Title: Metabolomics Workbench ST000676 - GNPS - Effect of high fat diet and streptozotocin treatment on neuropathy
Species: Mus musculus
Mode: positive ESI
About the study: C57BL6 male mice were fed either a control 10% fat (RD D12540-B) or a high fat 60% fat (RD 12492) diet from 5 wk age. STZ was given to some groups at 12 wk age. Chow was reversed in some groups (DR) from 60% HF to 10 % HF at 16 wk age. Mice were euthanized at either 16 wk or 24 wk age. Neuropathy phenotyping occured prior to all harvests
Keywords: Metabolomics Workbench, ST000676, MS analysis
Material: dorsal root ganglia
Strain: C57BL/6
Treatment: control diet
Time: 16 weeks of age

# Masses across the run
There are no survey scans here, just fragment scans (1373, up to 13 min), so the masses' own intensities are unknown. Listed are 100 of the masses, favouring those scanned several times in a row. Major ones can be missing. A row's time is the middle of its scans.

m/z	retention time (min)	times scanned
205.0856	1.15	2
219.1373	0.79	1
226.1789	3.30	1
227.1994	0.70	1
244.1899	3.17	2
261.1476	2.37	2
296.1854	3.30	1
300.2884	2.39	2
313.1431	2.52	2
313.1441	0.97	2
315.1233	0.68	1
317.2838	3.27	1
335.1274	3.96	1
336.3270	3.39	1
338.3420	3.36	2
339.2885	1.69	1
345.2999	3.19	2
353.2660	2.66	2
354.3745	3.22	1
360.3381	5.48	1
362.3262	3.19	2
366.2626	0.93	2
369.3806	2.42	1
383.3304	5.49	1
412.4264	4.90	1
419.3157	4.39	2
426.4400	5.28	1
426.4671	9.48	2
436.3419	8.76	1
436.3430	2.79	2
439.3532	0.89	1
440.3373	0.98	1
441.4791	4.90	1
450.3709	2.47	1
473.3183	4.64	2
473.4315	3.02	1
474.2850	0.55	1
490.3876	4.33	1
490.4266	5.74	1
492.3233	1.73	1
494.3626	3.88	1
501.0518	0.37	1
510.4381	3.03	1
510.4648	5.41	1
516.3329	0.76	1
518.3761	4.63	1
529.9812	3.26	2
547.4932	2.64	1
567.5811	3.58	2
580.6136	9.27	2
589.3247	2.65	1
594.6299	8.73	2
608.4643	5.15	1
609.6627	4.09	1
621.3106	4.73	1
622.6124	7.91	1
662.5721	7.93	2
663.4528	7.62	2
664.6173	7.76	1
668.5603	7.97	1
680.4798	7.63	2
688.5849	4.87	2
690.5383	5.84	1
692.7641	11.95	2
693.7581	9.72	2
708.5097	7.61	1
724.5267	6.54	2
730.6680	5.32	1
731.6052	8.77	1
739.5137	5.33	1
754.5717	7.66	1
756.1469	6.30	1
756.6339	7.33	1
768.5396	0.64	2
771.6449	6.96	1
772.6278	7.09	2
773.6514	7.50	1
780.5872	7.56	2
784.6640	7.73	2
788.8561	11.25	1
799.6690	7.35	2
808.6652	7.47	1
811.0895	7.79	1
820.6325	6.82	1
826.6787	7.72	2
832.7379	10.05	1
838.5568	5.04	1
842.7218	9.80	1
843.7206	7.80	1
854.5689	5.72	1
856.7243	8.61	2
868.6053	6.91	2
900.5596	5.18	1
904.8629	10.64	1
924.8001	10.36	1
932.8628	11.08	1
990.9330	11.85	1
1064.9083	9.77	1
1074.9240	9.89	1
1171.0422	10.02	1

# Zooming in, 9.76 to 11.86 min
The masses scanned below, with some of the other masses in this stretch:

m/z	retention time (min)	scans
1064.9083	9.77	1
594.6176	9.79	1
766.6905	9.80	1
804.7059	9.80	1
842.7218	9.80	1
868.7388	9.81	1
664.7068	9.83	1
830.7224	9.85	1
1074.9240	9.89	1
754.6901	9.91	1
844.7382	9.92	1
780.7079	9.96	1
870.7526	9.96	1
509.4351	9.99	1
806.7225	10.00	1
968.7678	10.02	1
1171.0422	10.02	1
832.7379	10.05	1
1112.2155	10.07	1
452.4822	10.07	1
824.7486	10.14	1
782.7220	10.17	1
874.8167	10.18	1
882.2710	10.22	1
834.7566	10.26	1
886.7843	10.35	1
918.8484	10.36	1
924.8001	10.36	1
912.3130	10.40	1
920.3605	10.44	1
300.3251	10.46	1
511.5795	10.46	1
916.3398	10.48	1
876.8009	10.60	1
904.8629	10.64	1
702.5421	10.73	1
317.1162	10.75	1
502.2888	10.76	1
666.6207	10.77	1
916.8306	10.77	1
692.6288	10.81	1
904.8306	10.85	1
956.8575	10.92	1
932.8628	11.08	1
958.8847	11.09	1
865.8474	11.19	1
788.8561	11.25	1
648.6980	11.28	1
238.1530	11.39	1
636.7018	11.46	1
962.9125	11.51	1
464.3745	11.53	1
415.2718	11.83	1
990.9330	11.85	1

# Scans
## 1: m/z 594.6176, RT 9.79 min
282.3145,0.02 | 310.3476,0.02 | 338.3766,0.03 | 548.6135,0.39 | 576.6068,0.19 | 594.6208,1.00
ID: Ion C39H80NO2+, likely [M+H]+ of C39H79NO2; structure open. Class: Carboxylic acids and derivatives.
Peak formulas, by exact mass: 310.3476 C21H44N+ | 338.3766 C23H48N+ | 548.6135 C38H78N+ | 576.6068 C39H78NO+ | 594.6208 precursor

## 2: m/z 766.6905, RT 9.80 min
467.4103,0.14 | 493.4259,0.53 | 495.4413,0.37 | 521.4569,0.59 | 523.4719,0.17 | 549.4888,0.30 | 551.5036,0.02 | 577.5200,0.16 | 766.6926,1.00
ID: Level 3: TG 44:1 | C47H88O6 | [M+NH4]+. Only the total of carbons and double bonds is known.
Peak formulas, by exact mass: 467.4103 C29H55O4+ | 493.4259 C31H57O4+ | 495.4413 C31H59O4+ | 521.4569 C33H61O4+ | 523.4719 C33H63O4+ | 549.4888 C35H65O4+ | 551.5036 C35H67O4+ | 577.5200 C37H69O4+ | 766.6926 precursor

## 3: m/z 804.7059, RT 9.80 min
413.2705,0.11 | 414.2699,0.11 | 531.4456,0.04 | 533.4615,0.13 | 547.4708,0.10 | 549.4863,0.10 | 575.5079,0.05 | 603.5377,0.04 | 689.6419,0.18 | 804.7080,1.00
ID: [M+NH4]+ of TG 47:3, C50H90O6 (rule-based lipid annotation). Only the total of carbons and double bonds is known.
Peak formulas, by exact mass: 413.2705 C26H37O4+ | 547.4708 C35H63O4+ | 549.4863 C35H65O4+ | 603.5377 C39H71O4+ | 689.6419 C45H85O4+ | 804.7080 precursor

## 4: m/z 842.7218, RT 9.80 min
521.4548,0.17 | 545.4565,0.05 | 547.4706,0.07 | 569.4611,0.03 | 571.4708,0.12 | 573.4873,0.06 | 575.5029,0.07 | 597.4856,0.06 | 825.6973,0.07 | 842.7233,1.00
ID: triacylglycerol; TG 50:5; C53H92O6; [M+NH4]+.
Peak formulas, by exact mass: 521.4548 C33H61O4+ | 545.4565 C35H61O4+ | 547.4706 C35H63O4+ | 571.4708 C37H63O4+ | 573.4873 C37H65O4+ | 575.5029 C37H67O4+ | 597.4856 C39H65O4+ | 825.6973 C53H93O6+ | 842.7233 precursor

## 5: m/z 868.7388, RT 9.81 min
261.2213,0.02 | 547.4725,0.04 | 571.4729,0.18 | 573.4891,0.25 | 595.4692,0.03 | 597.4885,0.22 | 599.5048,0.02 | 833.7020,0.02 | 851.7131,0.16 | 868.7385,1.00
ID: [M+NH4]+ of TG 52:6, C55H94O6 (rule-based lipid annotation).
Peak formulas, by exact mass: 261.2213 C18H29O+ | 547.4725 C35H63O4+ | 571.4729 C37H63O4+ | 573.4891 C37H65O4+ | 595.4692 C39H63O4+ | 597.4885 C39H65O4+ | 599.5048 C39H67O4+ | 833.7020 C55H93O5+ | 851.7131 C55H95O6+ | 868.7385 precursor

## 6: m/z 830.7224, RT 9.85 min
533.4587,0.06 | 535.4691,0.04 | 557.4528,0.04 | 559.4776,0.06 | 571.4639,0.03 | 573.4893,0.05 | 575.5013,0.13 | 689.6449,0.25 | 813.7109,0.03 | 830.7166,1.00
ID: [M+NH4]+ of TG 49:4, C52H92O6 (rule-based lipid annotation).
Peak formulas, by exact mass: 533.4587 C34H61O4+ | 573.4893 C37H65O4+ | 575.5013 C37H67O4+ | 689.6449 C45H85O4+ | 830.7166 precursor

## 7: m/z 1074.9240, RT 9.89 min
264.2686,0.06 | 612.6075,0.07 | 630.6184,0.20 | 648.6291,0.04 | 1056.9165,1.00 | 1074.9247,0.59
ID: Ion C66H124NO9+, likely [M+H]+ of C66H123NO9; structure open.
Peak formulas, by exact mass: 264.2686 C18H34N+ | 612.6075 C42H78NO+ | 630.6184 C42H80NO2+ | 1056.9165 C66H122NO8+ | 1074.9247 precursor
Candidates for C66H123NO9 [M+H]+, with the chance of each: CCCCCCC=CCCCCCCCCCC(=O)OC1C(OCC(NC(=O)CCCCCCCCCCCCCC=CCCCCCCCC)C(O)C=CCCCCCCCCCCCCC)OC(CO)C(O)C1O (in silico) 0.17 | other 0.83

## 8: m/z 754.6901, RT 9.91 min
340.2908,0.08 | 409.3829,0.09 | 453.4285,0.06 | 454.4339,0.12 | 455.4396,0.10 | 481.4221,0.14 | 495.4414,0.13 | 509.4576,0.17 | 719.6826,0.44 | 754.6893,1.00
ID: Ion formula C46H92NO6+; adduct and structure open.
Peak formulas, by exact mass: 409.3829 C30H49+ | 453.4285 C29H57O3+ | 495.4414 C31H59O4+ | 509.4576 C32H61O4+ | 754.6893 precursor

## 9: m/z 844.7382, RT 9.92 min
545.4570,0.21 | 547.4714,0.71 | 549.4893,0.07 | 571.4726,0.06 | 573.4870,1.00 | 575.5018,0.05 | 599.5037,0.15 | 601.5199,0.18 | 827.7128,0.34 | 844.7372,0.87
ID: triacylglycerol; TG 50:4; C53H94O6; [M+NH4]+.
Peak formulas, by exact mass: 545.4570 C35H61O4+ | 547.4714 C35H63O4+ | 549.4893 C35H65O4+ | 571.4726 C37H63O4+ | 573.4870 C37H65O4+ | 575.5018 C37H67O4+ | 599.5037 C39H67O4+ | 601.5199 C39H69O4+ | 827.7128 C53H95O6+ | 844.7372 precursor

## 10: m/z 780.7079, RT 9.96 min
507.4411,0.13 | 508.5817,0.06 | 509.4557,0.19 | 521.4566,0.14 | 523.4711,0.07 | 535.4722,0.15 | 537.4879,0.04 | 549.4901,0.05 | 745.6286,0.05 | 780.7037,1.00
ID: Ion formula C48H94NO6+; adduct and structure open. Class: Glycerolipids.
Peak formulas, by exact mass: 507.4411 C32H59O4+ | 508.5817 C35H74N+ | 509.4557 C32H61O4+ | 521.4566 C33H61O4+ | 523.4711 C33H63O4+ | 535.4722 C34H63O4+ | 537.4879 C34H65O4+ | 549.4901 C35H65O4+ | 780.7037 precursor

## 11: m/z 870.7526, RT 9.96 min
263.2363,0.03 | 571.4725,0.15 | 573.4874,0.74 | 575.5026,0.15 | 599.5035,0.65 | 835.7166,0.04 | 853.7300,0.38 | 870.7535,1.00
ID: [M+NH4]+ of TG 52:5, C55H96O6 (rule-based lipid annotation).
Peak formulas, by exact mass: 571.4725 C37H63O4+ | 573.4874 C37H65O4+ | 575.5026 C37H67O4+ | 599.5035 C39H67O4+ | 835.7166 C55H95O5+ | 853.7300 C55H97O6+ | 870.7535 precursor

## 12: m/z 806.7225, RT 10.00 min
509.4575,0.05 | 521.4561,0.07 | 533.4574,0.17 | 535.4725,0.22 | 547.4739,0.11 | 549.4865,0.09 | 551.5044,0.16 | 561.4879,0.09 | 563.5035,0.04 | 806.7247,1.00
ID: Level 3: TG 47:2 | C50H92O6 | [M+NH4]+.
Peak formulas, by exact mass: 509.4575 C32H61O4+ | 521.4561 C33H61O4+ | 533.4574 C34H61O4+ | 535.4725 C34H63O4+ | 547.4739 C35H63O4+ | 549.4865 C35H65O4+ | 551.5044 C35H67O4+ | 561.4879 C36H65O4+ | 563.5035 C36H67O4+ | 806.7247 precursor

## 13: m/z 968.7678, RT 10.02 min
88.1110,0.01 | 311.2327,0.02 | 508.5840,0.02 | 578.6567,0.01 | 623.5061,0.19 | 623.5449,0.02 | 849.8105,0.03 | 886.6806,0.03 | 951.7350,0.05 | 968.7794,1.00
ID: Ion formula C63H102NO6+; adduct and structure open.
Peak formulas, by exact mass: 508.5840 C35H74N+ | 623.5449 C45H69N+• | 886.6806 C61H90O4+• | 968.7794 precursor

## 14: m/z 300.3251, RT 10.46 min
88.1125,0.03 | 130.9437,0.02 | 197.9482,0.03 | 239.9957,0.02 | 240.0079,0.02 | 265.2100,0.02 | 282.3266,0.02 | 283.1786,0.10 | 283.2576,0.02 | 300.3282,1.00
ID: Small ions: 88.1125 C5H14N+.

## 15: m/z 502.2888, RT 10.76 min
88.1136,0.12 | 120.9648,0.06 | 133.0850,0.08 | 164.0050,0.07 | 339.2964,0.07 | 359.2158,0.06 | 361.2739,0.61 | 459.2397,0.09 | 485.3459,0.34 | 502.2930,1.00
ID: Ion formula C23H46NNaO7P+; adduct and structure open. This ion alone may not settle the call.

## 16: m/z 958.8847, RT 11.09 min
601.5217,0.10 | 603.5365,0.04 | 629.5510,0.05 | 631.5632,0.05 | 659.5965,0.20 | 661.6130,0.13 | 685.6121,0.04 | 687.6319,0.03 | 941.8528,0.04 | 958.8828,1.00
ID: Best ion formula, uncertain: C61H116NO6+.
Peak formulas, by exact mass: 601.5217 C39H69O4+ | 603.5365 C39H71O4+ | 629.5510 C41H73O4+ | 631.5632 C41H75O4+ | 659.5965 C43H79O4+ | 661.6130 C43H81O4+ | 685.6121 C45H81O4+ | 687.6319 C45H83O4+ | 941.8528 C61H113O6+ | 958.8828 precursor

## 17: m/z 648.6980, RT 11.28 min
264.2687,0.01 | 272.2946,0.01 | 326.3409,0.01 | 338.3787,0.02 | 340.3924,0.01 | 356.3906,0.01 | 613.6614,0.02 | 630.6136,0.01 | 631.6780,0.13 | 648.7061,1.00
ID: Ion formula C44H90NO+; adduct and structure open.
Peak formulas, by exact mass: 264.2687 C18H34N+ | 272.2946 C17H38NO+ | 326.3409 C21H44NO+ | 338.3787 C23H48N+ | 340.3924 C23H50N+ | 356.3906 C23H50NO+ | 631.6780 C44H87O+ | 648.7061 precursor

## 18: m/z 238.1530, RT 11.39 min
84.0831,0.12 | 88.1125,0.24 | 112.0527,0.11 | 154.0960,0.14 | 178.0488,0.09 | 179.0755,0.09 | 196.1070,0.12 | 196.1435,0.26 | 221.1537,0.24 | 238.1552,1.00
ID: Precursor loses C2H2O to 196.1435, C3H6 to 196.1070. Small ions: 88.1125 C5H14N+.

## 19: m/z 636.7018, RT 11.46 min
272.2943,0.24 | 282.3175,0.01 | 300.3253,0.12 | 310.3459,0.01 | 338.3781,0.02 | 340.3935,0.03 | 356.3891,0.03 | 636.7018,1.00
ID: Best ion formula, uncertain: C43H90NO+.
Peak formulas, by exact mass: 272.2943 C17H38NO+ | 300.3253 C19H42NO+ | 310.3459 C21H44N+ | 338.3781 C23H48N+ | 340.3935 C23H50N+ | 356.3891 C23H50NO+ | 636.7018 precursor

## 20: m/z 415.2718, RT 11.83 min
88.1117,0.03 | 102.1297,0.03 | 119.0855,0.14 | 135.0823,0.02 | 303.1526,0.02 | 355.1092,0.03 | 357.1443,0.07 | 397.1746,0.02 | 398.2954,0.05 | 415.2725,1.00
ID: Small ions: 119.0855 C9H11+, 88.1117 C5H14N+.

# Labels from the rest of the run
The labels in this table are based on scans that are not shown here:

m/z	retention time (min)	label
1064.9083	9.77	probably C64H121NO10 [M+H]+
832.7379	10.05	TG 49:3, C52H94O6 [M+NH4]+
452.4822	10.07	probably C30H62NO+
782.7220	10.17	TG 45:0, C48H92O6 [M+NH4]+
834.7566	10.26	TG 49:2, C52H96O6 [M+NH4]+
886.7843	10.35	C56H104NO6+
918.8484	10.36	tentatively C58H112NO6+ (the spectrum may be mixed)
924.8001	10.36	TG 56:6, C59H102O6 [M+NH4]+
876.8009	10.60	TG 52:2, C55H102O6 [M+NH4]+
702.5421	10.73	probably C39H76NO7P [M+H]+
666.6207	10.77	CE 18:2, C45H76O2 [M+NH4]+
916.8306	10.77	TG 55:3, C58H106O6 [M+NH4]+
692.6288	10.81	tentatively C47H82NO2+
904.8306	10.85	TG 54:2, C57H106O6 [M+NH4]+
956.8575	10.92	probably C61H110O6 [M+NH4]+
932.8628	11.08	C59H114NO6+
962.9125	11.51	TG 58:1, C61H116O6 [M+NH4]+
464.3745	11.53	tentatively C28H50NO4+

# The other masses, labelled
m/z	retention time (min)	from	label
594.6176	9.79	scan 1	probably C39H79NO2 [M+H]+
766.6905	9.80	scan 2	TG 44:1, C47H88O6 [M+NH4]+
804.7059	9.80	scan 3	TG 47:3, C50H90O6 [M+NH4]+
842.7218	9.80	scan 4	TG 50:5, C53H92O6 [M+NH4]+
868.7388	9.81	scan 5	TG 52:6, C55H94O6 [M+NH4]+
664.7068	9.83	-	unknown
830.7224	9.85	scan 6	TG 49:4, C52H92O6 [M+NH4]+
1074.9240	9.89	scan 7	probably C66H123NO9 [M+H]+
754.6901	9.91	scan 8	C46H92NO6+
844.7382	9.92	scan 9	TG 50:4, C53H94O6 [M+NH4]+
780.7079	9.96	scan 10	C48H94NO6+
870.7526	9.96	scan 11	TG 52:5, C55H96O6 [M+NH4]+
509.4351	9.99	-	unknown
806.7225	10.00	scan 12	TG 47:2, C50H92O6 [M+NH4]+
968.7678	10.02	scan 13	C63H102NO6+
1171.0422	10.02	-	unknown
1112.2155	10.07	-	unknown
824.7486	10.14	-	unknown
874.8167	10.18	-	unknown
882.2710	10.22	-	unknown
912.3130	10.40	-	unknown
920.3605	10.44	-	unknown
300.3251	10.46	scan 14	unknown
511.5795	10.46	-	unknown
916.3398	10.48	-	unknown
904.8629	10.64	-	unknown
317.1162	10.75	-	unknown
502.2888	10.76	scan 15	probably C23H46NNaO7P+
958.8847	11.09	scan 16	tentatively C61H116NO6+
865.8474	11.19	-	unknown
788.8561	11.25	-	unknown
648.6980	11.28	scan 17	C44H90NO+
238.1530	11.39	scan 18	unknown
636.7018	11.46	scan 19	tentatively C43H90NO+
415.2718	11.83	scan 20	unknown
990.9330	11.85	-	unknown